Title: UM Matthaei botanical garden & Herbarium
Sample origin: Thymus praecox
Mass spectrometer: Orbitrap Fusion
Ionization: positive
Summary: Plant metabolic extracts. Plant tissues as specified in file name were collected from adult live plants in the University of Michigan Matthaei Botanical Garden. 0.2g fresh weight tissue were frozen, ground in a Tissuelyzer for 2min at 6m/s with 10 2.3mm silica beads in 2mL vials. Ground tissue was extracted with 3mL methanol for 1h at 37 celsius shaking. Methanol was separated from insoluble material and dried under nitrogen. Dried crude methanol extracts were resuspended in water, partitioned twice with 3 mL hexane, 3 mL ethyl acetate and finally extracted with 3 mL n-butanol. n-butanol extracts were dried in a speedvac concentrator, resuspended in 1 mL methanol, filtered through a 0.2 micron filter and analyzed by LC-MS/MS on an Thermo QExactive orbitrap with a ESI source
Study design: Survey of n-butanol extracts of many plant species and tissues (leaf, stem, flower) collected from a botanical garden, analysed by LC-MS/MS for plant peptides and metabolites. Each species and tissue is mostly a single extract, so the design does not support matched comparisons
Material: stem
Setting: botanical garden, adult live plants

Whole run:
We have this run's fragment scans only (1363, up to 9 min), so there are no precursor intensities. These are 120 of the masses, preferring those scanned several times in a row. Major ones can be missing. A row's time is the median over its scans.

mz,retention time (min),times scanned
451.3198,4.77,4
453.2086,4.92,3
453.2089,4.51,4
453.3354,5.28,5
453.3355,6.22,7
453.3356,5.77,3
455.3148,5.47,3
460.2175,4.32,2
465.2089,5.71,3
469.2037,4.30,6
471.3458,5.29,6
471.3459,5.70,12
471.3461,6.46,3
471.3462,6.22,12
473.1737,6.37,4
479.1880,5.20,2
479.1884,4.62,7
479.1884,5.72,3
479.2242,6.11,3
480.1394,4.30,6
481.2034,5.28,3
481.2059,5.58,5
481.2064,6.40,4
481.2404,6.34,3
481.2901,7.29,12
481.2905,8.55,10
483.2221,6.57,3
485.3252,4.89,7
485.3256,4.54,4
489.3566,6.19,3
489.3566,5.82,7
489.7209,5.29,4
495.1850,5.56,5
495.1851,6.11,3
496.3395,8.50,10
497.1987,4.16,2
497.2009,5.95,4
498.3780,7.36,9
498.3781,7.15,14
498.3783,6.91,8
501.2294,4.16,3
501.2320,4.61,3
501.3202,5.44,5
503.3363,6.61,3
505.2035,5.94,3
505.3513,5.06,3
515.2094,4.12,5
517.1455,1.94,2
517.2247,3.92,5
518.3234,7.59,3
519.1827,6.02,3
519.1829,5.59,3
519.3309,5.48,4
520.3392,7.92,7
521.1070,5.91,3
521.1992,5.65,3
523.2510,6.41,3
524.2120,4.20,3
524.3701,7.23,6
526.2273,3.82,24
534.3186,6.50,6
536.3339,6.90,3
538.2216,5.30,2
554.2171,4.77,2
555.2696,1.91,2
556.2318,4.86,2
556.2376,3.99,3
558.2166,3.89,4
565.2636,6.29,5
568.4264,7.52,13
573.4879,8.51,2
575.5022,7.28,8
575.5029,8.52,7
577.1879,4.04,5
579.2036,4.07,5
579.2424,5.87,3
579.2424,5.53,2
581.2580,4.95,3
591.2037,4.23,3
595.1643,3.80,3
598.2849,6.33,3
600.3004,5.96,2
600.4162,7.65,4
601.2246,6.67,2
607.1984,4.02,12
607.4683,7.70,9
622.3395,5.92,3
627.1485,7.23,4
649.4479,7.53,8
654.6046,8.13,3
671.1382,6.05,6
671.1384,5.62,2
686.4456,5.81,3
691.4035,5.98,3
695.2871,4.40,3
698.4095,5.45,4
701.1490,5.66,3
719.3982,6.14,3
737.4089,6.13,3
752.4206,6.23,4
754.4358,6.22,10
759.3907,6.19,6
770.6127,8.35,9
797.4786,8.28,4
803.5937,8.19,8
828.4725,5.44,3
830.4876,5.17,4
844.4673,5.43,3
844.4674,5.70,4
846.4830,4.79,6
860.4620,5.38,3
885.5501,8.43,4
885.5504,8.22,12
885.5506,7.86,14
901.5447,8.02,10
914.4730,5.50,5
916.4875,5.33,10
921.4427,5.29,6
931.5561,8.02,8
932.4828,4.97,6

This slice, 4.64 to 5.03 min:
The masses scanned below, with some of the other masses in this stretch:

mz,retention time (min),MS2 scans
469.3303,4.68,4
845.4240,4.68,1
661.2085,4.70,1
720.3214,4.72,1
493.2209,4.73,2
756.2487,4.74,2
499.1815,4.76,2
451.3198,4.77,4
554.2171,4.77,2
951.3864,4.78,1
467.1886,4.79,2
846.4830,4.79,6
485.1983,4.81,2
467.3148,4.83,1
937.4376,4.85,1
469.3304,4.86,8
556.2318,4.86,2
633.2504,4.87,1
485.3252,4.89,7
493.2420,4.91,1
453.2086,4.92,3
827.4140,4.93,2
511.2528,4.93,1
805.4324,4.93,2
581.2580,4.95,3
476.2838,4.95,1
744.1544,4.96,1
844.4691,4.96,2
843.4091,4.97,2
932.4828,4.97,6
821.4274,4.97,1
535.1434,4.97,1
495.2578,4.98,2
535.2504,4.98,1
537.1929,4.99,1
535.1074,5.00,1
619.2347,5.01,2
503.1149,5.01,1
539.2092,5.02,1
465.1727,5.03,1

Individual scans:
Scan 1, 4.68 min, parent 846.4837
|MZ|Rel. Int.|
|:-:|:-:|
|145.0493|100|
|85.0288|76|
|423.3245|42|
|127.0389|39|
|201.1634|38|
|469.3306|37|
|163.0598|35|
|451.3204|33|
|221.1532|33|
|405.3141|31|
Likely formula C42H68O16 ([M+NH4]+, ion C42H72NO16+). (p = 0.99).
Peaks:
- 469.3306 C30H45O4+
- 451.3204 C30H43O3+
- 423.3245 C29H43O2+
- 405.3141 C29H41O+
- 221.1532 C14H21O2+
- 201.1634 C15H21+
- 163.0598 C6H11O5+
- 145.0493 C6H9O4+
- 127.0389 C6H7O3+
- 85.0288 C4H5O2+

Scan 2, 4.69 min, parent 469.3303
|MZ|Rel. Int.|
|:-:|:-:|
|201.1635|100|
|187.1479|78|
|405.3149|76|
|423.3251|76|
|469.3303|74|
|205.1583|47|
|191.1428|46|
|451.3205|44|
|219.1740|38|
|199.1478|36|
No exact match. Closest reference: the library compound, C=C(C)C1CCC2(C(=O)O)CCC3(C)C(CCC4C5(C)CCC(=O)C(C)(C)C5C(O)CC43C)C12 ([M+H]+ 471.3469), shifted by -2.0157 (-H2). Formula C30H44O4, [M+H]+. The formula is firmer than the structure.
Peaks:
- 469.3303 precursor
- 451.3205 C30H43O3+ loss of H2O
- 405.3149 C29H41O+ loss of CH2O2 + H2O
- 219.1740 C15H23O+
- 205.1583 C14H21O+
- 201.1635 C15H21+
- 199.1478 C15H19+
- 191.1428 C13H19O+
- 187.1479 C14H19+

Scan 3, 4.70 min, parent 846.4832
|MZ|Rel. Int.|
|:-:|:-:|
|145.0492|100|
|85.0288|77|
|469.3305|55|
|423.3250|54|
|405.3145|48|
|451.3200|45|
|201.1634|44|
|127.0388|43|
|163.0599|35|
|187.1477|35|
Likely formula C42H68O16 ([M+NH4]+, ion C42H72NO16+). (p = 1.00). Likely class: Prenol lipids.
Peaks:
- 469.3305 C30H45O4+
- 451.3200 C30H43O3+
- 423.3250 C29H43O2+
- 405.3145 C29H41O+
- 201.1634 C15H21+
- 187.1477 C14H19+
- 163.0599 C6H11O5+
- 145.0492 C6H9O4+
- 127.0388 C6H7O3+
- 85.0288 C4H5O2+

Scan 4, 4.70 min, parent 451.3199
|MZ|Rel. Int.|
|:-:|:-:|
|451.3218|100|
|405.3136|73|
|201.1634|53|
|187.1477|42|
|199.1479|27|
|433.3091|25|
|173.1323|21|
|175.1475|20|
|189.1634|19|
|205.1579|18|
The ion is C30H43O3+. (p = 1.00).
Peaks:
- 451.3218 precursor
- 433.3091 C30H41O2+ loss of H2O
- 405.3136 C29H41O+ loss of CH2O2
- 205.1579 C14H21O+
- 201.1634 C15H21+
- 199.1479 C15H19+
- 189.1634 C14H21+
- 187.1477 C14H19+
- 175.1475 C13H19+
- 173.1323 C13H17+

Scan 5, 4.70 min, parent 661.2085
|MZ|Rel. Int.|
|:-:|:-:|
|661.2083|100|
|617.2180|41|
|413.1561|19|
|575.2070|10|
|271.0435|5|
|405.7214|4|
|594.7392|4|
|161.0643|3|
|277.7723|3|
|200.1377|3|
Best ion formula, uncertain: C30H38NaO15+. (p = 0.51).
Peaks:
- 661.2083 precursor
- 617.2180 C29H38NaO13+ loss of CO2
- 575.2070 C27H36NaO12+ loss of C3H2O3
- 413.1561 C21H26NaO7+
- 271.0435 C11H11O8+

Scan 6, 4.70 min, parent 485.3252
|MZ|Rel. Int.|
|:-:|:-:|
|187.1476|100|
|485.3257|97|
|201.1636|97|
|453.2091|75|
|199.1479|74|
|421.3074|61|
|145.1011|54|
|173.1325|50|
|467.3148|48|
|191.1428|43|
Neutral losses: H2O to 467.3148, CH2O2 + H2O to 421.3074. Low-mass fragments fit 173.1325 C13H17+, 145.1011 C11H13+.

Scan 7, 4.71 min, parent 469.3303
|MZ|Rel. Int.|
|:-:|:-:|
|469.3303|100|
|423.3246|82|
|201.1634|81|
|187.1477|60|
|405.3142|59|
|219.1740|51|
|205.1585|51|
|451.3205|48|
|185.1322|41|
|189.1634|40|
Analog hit: a known compound | C=C(C)C1CCC2(C(=O)O)CCC3(C)C(CCC4C5(C)CCC(=O)C(C)(C)C5C(O)CC43C)C12 | [M+H]+ | delta -2.0157 | -H2. Likely C30H44O4, observed as [M+H]+. The scaffold is a hypothesis.
Peaks:
- 469.3303 precursor
- 451.3205 C30H43O3+ loss of H2O
- 405.3142 C29H41O+ loss of CH2O2 + H2O
- 219.1740 C15H23O+
- 205.1585 C14H21O+
- 201.1634 C15H21+
- 189.1634 C14H21+
- 187.1477 C14H19+
- 185.1322 C14H17+

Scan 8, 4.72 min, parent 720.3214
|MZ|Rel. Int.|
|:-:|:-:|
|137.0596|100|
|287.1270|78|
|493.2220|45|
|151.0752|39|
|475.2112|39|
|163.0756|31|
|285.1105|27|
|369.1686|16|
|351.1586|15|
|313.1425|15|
Likely formula C36H46O14 ([M+NH4]+, ion C36H50NO14+). This scan alone may not settle the call. (p = 0.72).
Peaks:
- 493.2220 C29H33O7+
- 369.1686 C22H25O5+
- 351.1586 C22H23O4+
- 313.1425 C19H21O4+
- 287.1270 C17H19O4+
- 285.1105 C17H17O4+
- 163.0756 C10H11O2+
- 151.0752 C9H11O2+
- 137.0596 C8H9O2+

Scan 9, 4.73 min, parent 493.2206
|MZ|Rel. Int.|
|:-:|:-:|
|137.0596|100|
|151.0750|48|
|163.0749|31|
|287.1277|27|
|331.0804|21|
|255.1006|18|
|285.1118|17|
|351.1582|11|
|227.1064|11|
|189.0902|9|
Best ion formula, uncertain: C29H33O7+. (p = 0.81).
Peaks:
- 351.1582 C22H23O4+
- 331.0804 C17H15O7+
- 287.1277 C17H19O4+
- 285.1118 C17H17O4+
- 255.1006 C16H15O3+
- 227.1064 C15H15O2+
- 189.0902 C12H13O2+
- 163.0749 C10H11O2+
- 151.0750 C9H11O2+
- 137.0596 C8H9O2+

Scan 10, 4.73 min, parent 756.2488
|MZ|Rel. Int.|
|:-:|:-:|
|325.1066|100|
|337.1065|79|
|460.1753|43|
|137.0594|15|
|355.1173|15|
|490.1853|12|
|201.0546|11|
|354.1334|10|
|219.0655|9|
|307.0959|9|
Ranked ion formulas (unconfirmed): C37H42NO16+ 0.44.

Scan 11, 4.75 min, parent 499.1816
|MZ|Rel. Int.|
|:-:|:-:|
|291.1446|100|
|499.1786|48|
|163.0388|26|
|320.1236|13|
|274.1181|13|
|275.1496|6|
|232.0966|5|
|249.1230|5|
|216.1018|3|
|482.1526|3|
Best ion formula, uncertain: C23H31O12+. This scan alone may not settle the call. (p = 0.85).
Peaks:
- 499.1786 precursor
- 320.1236 C17H20O6+•
- 291.1446 C13H23O7+
- 275.1496 C13H23O6+
- 163.0388 C9H7O3+

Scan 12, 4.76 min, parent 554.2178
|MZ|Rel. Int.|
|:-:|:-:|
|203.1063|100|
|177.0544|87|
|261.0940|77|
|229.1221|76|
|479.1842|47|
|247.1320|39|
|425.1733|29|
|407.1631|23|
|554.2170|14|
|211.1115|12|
Likely formula C25H35N3O9S ([M+H]+, ion C25H36N3O9S+). This scan alone may not settle the call. (p = 0.82).
Peaks:
- 554.2170 precursor
- 479.1842 C23H31N2O7S+ loss of C2H5NO2
- 425.1733 C20H29N2O6S+
- 407.1631 C20H27N2O5S+
- 261.0940 C15H17O2S+
- 247.1320 C15H19O3+
- 229.1221 C15H17O2+
- 203.1063 C13H15O2+
- 177.0544 C10H9O3+

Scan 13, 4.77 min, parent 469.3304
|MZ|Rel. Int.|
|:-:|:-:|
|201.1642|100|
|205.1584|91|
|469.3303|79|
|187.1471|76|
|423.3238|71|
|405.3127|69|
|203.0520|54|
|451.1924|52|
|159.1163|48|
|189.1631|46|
The ion is C30H45O4+. (p = 1.00).
Peaks:
- 469.3303 precursor
- 423.3238 C29H43O2+ loss of CH2O2
- 405.3127 C29H41O+ loss of CH2O2 + H2O
- 205.1584 C14H21O+
- 201.1642 C15H21+
- 189.1631 C14H21+
- 187.1471 C14H19+
- 159.1163 C12H15+

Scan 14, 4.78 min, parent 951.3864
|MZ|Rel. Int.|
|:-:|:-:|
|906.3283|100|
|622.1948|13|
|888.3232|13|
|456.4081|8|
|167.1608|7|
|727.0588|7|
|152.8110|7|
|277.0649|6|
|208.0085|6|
Best ion formula, uncertain: C47H59N4O17+. This ion alone may not settle the call. (p = 0.52).
Peaks:
- 906.3283 C45H52N3O17+ loss of C2H7N
- 622.1948 C25H36NO17+
- 208.0085 C5H6NO8+

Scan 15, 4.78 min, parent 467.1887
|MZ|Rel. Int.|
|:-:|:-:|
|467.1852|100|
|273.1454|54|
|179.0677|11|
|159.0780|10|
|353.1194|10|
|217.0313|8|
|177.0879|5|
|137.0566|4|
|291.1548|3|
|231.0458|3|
Likely formula C21H32O10 ([M+Na]+, ion C21H32NaO10+). (p = 0.99).
Peaks:
- 467.1852 precursor
- 353.1194 C15H22NaO8+
- 291.1548 C15H24NaO4+
- 273.1454 C15H22NaO3+
- 217.0313 C6H10NaO7+
- 179.0677 C8H12NaO3+
- 177.0879 C9H14NaO2+
- 159.0780 C9H12NaO+
- 137.0566 C6H10NaO2+

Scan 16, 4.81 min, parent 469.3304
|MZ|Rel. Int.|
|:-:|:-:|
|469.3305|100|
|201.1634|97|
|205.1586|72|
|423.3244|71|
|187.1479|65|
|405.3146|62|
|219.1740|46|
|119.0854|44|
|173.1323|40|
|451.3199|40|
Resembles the [M+H-H2O]+ spectrum of Asiatic Acid (CC1CCC2(C(=O)O)CCC3(C)C(=CCC4C5(C)CC(O)C(O)C(C)(CO)C5CCC43C)C2C1C, m/z 471.3469); the precursor differs by -H2. That gives C30H45O4+. The link is tentative.
Peaks:
- 469.3305 precursor
- 451.3199 C30H43O3+ loss of H2O
- 423.3244 C29H43O2+ loss of CH2O2
- 405.3146 C29H41O+ loss of CH2O2 + H2O
- 219.1740 C15H23O+
- 205.1586 C14H21O+
- 201.1634 C15H21+
- 187.1479 C14H19+
- 173.1323 C13H17+
- 119.0854 C9H11+

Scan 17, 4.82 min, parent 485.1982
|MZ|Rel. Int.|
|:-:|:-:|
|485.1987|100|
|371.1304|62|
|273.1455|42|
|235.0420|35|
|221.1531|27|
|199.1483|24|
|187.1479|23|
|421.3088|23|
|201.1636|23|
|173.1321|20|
Best ion formula, uncertain: C21H34NaO11+. This ion alone may not settle the call. (p = 0.74).
Peaks:
- 485.1987 precursor
- 371.1304 C15H24NaO9+
- 273.1455 C15H22NaO3+
- 235.0420 C6H12NaO8+
- 221.1531 C14H21O2+
- 201.1636 C15H21+
- 199.1483 C15H19+
- 187.1479 C14H19+
- 173.1321 C13H17+

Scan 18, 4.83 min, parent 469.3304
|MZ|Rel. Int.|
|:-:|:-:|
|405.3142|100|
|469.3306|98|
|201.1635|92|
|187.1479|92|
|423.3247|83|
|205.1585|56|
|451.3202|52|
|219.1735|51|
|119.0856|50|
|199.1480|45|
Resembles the [M+H]+ spectrum of a known compound (C=C(C)C1CCC2(C(=O)O)CCC3(C)C(CCC4C5(C)CCC(=O)C(C)(C)C5C(O)CC43C)C12, m/z 471.3469); the precursor differs by -H2. That gives C30H44O4 ([M+H]+). The scaffold is a hypothesis.
Peaks:
- 469.3306 precursor
- 451.3202 C30H43O3+ loss of H2O
- 405.3142 C29H41O+ loss of CH2O2 + H2O
- 219.1735 C15H23O+
- 205.1585 C14H21O+
- 201.1635 C15H21+
- 199.1480 C15H19+
- 187.1479 C14H19+
- 119.0856 C9H11+

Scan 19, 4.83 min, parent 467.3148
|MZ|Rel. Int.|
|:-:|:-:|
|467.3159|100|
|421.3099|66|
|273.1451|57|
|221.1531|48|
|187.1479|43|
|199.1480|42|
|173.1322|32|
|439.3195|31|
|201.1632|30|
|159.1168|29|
The ion is C30H43O4+. (p = 0.99).
Peaks:
- 467.3159 precursor
- 439.3195 C29H43O3+ loss of CO
- 421.3099 C29H41O2+ loss of CH2O2
- 221.1531 C14H21O2+
- 201.1632 C15H21+
- 199.1480 C15H19+
- 187.1479 C14H19+
- 173.1322 C13H17+
- 159.1168 C12H15+

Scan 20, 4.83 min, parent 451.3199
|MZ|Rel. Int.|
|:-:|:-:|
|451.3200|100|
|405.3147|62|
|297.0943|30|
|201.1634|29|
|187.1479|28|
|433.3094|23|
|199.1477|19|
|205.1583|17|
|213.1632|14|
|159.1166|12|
The ion is C30H43O3+. (p = 1.00).
Peaks:
- 451.3200 precursor
- 433.3094 C30H41O2+ loss of H2O
- 405.3147 C29H41O+ loss of CH2O2
- 213.1632 C16H21+
- 205.1583 C14H21O+
- 201.1634 C15H21+
- 199.1477 C15H19+
- 187.1479 C14H19+
- 159.1166 C12H15+

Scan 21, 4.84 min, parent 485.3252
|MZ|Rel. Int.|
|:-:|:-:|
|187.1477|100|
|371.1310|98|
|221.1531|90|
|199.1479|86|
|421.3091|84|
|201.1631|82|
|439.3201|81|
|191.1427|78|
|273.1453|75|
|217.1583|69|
The ion is C30H45O5+. (p = 1.00). Likely class: Prenol lipids.
Peaks:
- 439.3201 C29H43O3+ loss of CH2O2
- 421.3091 C29H41O2+ loss of CH2O2 + H2O
- 221.1531 C14H21O2+
- 217.1583 C15H21O+
- 201.1631 C15H21+
- 199.1479 C15H19+
- 191.1427 C13H19O+
- 187.1477 C14H19+

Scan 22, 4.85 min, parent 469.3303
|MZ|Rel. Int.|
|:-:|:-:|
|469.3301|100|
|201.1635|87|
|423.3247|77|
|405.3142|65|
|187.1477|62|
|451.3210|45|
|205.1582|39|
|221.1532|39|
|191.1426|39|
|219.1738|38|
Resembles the [M+H]+ spectrum of a known compound (C=C(C)C1CCC2(C(=O)O)CCC3(C)C(CCC4C5(C)CCC(=O)C(C)(C)C5C(O)CC43C)C12, m/z 471.3469); the precursor differs by -H2. Likely C30H44O4, observed as [M+H]+. The link is tentative.
Peaks:
- 469.3301 precursor
- 451.3210 C30H43O3+ loss of H2O
- 405.3142 C29H41O+ loss of CH2O2 + H2O
- 219.1738 C15H23O+
- 205.1582 C14H21O+
- 201.1635 C15H21+
- 191.1426 C13H19O+
- 187.1477 C14H19+

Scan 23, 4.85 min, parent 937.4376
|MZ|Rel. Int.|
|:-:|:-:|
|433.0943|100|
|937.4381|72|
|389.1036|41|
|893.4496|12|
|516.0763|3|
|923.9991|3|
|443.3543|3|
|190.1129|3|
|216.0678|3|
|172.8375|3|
Likely formula C45H70O19 ([M+Na]+, ion C45H70NaO19+). This ion alone may not settle the call. (p = 0.92).
Peaks:
- 937.4381 precursor
- 893.4496 C44H70NaO17+ loss of CO2
- 433.0943 C15H22NaO13+
- 389.1036 C14H22NaO11+

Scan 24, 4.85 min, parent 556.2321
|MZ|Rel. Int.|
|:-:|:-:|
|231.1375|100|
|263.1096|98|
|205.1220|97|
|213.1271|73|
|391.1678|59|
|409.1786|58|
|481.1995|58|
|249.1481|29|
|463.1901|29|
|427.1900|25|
Likely formula C25H37N3O9S ([M+H]+, ion C25H38N3O9S+). (p = 0.91). Likely class: Carboxylic acids and derivatives.
Peaks:
- 481.1995 C23H33N2O7S+ loss of C2H5NO2
- 463.1901 C23H31N2O6S+ loss of C2H7NO3
- 427.1900 C20H31N2O6S+
- 409.1786 C20H29N2O5S+
- 391.1678 C20H27N2O4S+
- 263.1096 C15H19O2S+
- 249.1481 C15H21O3+
- 231.1375 C15H19O2+
- 213.1271 C15H17O+
- 205.1220 C13H17O2+

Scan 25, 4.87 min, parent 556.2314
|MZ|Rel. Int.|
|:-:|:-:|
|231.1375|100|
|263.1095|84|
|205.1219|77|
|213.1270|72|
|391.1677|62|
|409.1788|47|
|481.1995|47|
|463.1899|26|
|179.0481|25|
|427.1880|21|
Likely formula C25H37N3O9S ([M+H]+, ion C25H38N3O9S+). (p = 0.91).
Peaks:
- 481.1995 C23H33N2O7S+ loss of C2H5NO2
- 463.1899 C23H31N2O6S+ loss of C2H7NO3
- 427.1880 C20H31N2O6S+
- 409.1788 C20H29N2O5S+
- 391.1677 C20H27N2O4S+
- 263.1095 C15H19O2S+
- 231.1375 C15H19O2+
- 213.1270 C15H17O+
- 205.1219 C13H17O2+

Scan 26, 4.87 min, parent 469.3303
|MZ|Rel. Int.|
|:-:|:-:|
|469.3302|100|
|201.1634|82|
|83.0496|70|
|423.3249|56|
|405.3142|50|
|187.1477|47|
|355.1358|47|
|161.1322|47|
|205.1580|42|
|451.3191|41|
The ion is C30H45O4+. (p = 1.00).
Peaks:
- 469.3302 precursor
- 451.3191 C30H43O3+ loss of H2O
- 423.3249 C29H43O2+ loss of CH2O2
- 405.3142 C29H41O+ loss of CH2O2 + H2O
- 205.1580 C14H21O+
- 201.1634 C15H21+
- 187.1477 C14H19+
- 161.1322 C12H17+
- 83.0496 C5H7O+

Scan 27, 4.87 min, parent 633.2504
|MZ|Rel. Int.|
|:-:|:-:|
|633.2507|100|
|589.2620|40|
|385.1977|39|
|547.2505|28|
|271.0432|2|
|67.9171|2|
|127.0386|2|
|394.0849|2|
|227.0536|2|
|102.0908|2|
Best ion formula, uncertain: C30H42NaO13+. (p = 0.83).
Peaks:
- 633.2507 precursor
- 589.2620 C29H42NaO11+ loss of CO2
- 547.2505 C27H40NaO10+ loss of C3H2O3
- 385.1977 C21H30NaO5+
- 227.0536 C10H11O6+
- 127.0386 C6H7O3+

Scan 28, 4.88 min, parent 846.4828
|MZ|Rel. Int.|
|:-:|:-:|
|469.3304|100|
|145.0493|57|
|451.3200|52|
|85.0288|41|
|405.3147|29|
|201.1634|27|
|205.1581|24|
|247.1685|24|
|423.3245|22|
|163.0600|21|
Likely formula C42H68O16 ([M+NH4]+, ion C42H72NO16+). (p = 1.00). Likely class: Prenol lipids.
Peaks:
- 469.3304 C30H45O4+
- 451.3200 C30H43O3+
- 423.3245 C29H43O2+
- 405.3147 C29H41O+
- 247.1685 C16H23O2+
- 205.1581 C14H21O+
- 201.1634 C15H21+
- 163.0600 C6H11O5+
- 145.0493 C6H9O4+
- 85.0288 C4H5O2+

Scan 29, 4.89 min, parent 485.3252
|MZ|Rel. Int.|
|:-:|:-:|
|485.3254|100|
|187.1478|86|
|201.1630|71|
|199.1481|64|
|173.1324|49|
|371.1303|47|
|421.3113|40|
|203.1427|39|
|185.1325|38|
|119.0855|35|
The ion is C30H45O5+. (p = 1.00).
Peaks:
- 485.3254 precursor
- 421.3113 C29H41O2+ loss of CH2O2 + H2O
- 203.1427 C14H19O+
- 201.1630 C15H21+
- 199.1481 C15H19+
- 187.1478 C14H19+
- 185.1325 C14H17+
- 173.1324 C13H17+
- 119.0855 C9H11+

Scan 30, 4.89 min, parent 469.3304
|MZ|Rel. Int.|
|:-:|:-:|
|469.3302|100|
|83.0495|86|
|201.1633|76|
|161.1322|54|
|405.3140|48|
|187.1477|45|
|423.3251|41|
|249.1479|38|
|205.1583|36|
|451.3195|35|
Level 3: related to the [M+H]+ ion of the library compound, C=C(C)C1CCC2(C(=O)O)CCC3(C)C(CCC4C5(C)CCC(=O)C(C)(C)C5C(O)CC43C)C12, with -H2 (-2.0157 Da). That gives C30H44O4 ([M+H]+). Treat the relationship as a lead only.
Peaks:
- 469.3302 precursor
- 451.3195 C30H43O3+ loss of H2O
- 405.3140 C29H41O+ loss of CH2O2 + H2O
- 205.1583 C14H21O+
- 201.1633 C15H21+
- 187.1477 C14H19+
- 161.1322 C12H17+

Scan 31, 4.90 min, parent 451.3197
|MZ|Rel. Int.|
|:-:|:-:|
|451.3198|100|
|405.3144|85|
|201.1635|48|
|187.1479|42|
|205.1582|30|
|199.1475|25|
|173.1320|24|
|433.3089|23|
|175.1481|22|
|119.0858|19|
The ion is C30H43O3+. (p = 1.00). Likely class: Prenol lipids.
Peaks:
- 451.3198 precursor
- 433.3089 C30H41O2+ loss of H2O
- 405.3144 C29H41O+ loss of CH2O2
- 205.1582 C14H21O+
- 201.1635 C15H21+
- 199.1475 C15H19+
- 187.1479 C14H19+
- 175.1481 C13H19+
- 173.1320 C13H17+
- 119.0858 C9H11+

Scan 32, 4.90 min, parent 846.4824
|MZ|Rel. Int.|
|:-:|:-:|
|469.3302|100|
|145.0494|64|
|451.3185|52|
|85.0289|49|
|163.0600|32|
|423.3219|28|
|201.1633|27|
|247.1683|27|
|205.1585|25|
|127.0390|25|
Likely formula C42H68O16 ([M+NH4]+, ion C42H72NO16+). (p = 0.98).
Peaks:
- 469.3302 C30H45O4+
- 451.3185 C30H43O3+
- 247.1683 C16H23O2+
- 205.1585 C14H21O+
- 201.1633 C15H21+
- 163.0600 C6H11O5+
- 145.0494 C6H9O4+
- 127.0390 C6H7O3+
- 85.0289 C4H5O2+

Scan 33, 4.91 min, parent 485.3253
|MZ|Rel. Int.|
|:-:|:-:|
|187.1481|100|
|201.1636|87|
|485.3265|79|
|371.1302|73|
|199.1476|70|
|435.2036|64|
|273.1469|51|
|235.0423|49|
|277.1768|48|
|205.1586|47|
The ion is C30H45O5+. (p = 0.99).
Peaks:
- 485.3265 precursor
- 273.1469 C17H21O3+
- 205.1586 C14H21O+
- 201.1636 C15H21+
- 199.1476 C15H19+
- 187.1481 C14H19+

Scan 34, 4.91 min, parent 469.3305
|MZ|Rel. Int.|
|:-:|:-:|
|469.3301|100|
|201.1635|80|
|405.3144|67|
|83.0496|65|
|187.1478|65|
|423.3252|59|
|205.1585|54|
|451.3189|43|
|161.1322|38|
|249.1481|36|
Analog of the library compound (C=C(C)C1CCC2(C(=O)O)CCC3(C)C(CCC4C5(C)CCC(=O)C(C)(C)C5C(O)CC43C)C12); mass difference -2.0157, -H2. Likely C30H44O4, observed as [M+H]+. The formula is firmer than the structure.
Peaks:
- 469.3301 precursor
- 451.3189 C30H43O3+ loss of H2O
- 405.3144 C29H41O+ loss of CH2O2 + H2O
- 205.1585 C14H21O+
- 201.1635 C15H21+
- 187.1478 C14H19+
- 161.1322 C12H17+

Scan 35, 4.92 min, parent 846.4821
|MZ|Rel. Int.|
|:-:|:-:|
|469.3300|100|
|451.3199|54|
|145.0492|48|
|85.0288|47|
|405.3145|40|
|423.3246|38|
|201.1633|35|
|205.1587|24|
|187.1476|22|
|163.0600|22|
Likely formula C42H68O16 ([M+NH4]+, ion C42H72NO16+). (p = 0.99). Likely class: Prenol lipids.
Peaks:
- 469.3300 C30H45O4+
- 451.3199 C30H43O3+
- 423.3246 C29H43O2+
- 405.3145 C29H41O+
- 205.1587 C14H21O+
- 201.1633 C15H21+
- 187.1476 C14H19+
- 163.0600 C6H11O5+
- 145.0492 C6H9O4+
- 85.0288 C4H5O2+

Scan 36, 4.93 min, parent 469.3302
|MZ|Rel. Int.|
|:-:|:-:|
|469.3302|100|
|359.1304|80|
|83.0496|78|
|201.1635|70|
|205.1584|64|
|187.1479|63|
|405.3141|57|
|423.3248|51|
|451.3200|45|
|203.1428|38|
The ion is C30H45O4+. (p = 1.00). Likely class: Prenol lipids.
Peaks:
- 469.3302 precursor
- 451.3200 C30H43O3+ loss of H2O
- 423.3248 C29H43O2+ loss of CH2O2
- 405.3141 C29H41O+ loss of CH2O2 + H2O
- 205.1584 C14H21O+
- 203.1428 C14H19O+
- 201.1635 C15H21+
- 187.1479 C14H19+
- 83.0496 C5H7O+

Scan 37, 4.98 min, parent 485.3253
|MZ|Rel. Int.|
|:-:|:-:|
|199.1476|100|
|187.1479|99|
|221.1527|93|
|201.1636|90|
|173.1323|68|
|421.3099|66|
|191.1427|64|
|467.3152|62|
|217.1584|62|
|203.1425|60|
The ion is C30H45O5+. (p = 1.00).
Peaks:
- 467.3152 C30H43O4+ loss of H2O
- 421.3099 C29H41O2+ loss of CH2O2 + H2O
- 221.1527 C14H21O2+
- 217.1584 C15H21O+
- 203.1425 C14H19O+
- 201.1636 C15H21+
- 199.1476 C15H19+
- 191.1427 C13H19O+
- 187.1479 C14H19+
- 173.1323 C13H17+

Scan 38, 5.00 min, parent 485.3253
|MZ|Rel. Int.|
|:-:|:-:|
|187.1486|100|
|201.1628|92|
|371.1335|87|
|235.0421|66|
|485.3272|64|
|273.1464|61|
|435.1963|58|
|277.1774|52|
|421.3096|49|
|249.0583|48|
The ion is C30H45O5+. (p = 0.99).
Peaks:
- 485.3272 precursor
- 421.3096 C29H41O2+ loss of CH2O2 + H2O
- 201.1628 C15H21+
- 187.1486 C14H19+

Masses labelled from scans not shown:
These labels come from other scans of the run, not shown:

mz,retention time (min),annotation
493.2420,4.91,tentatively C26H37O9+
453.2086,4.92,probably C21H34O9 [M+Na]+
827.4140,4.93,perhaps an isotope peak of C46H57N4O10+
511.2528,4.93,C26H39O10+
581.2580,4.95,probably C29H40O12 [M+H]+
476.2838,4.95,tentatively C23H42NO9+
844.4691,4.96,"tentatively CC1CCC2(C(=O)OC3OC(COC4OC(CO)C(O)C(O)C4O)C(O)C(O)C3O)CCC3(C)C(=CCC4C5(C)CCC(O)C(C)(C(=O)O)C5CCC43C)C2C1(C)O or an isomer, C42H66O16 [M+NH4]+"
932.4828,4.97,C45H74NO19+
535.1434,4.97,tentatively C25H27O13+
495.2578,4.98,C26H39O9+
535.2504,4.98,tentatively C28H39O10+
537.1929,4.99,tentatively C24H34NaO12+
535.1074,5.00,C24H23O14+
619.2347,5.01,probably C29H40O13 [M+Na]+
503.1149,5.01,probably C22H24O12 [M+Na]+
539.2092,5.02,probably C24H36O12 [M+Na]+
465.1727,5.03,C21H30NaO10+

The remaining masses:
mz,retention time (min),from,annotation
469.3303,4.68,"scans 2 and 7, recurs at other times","probably C30H44O4 [M+H]+ (perhaps background, or a peak's tail)"
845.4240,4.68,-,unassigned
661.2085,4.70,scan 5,tentatively C30H38NaO15+
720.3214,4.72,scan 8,probably C36H46O14 [M+NH4]+
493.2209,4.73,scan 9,tentatively C29H33O7+
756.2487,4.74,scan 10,unassigned
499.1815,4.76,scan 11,tentatively C23H31O12+
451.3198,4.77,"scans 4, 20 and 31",C30H43O3+
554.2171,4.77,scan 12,probably C25H35N3O9S [M+H]+
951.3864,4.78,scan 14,tentatively C47H59N4O17+
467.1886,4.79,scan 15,probably C21H32O10 [M+Na]+
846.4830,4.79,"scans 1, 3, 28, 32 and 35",probably C42H68O16 [M+NH4]+
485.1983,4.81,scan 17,tentatively C21H34NaO11+
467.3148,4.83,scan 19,C30H43O4+
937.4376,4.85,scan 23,probably C45H70O19 [M+Na]+
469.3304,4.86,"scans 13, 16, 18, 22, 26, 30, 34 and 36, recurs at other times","probably C30H44O4 [M+H]+ (perhaps background, or a peak's tail)"
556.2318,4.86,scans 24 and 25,probably C25H37N3O9S [M+H]+
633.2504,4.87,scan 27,tentatively C30H42NaO13+
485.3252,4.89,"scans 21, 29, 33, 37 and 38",C30H45O5+
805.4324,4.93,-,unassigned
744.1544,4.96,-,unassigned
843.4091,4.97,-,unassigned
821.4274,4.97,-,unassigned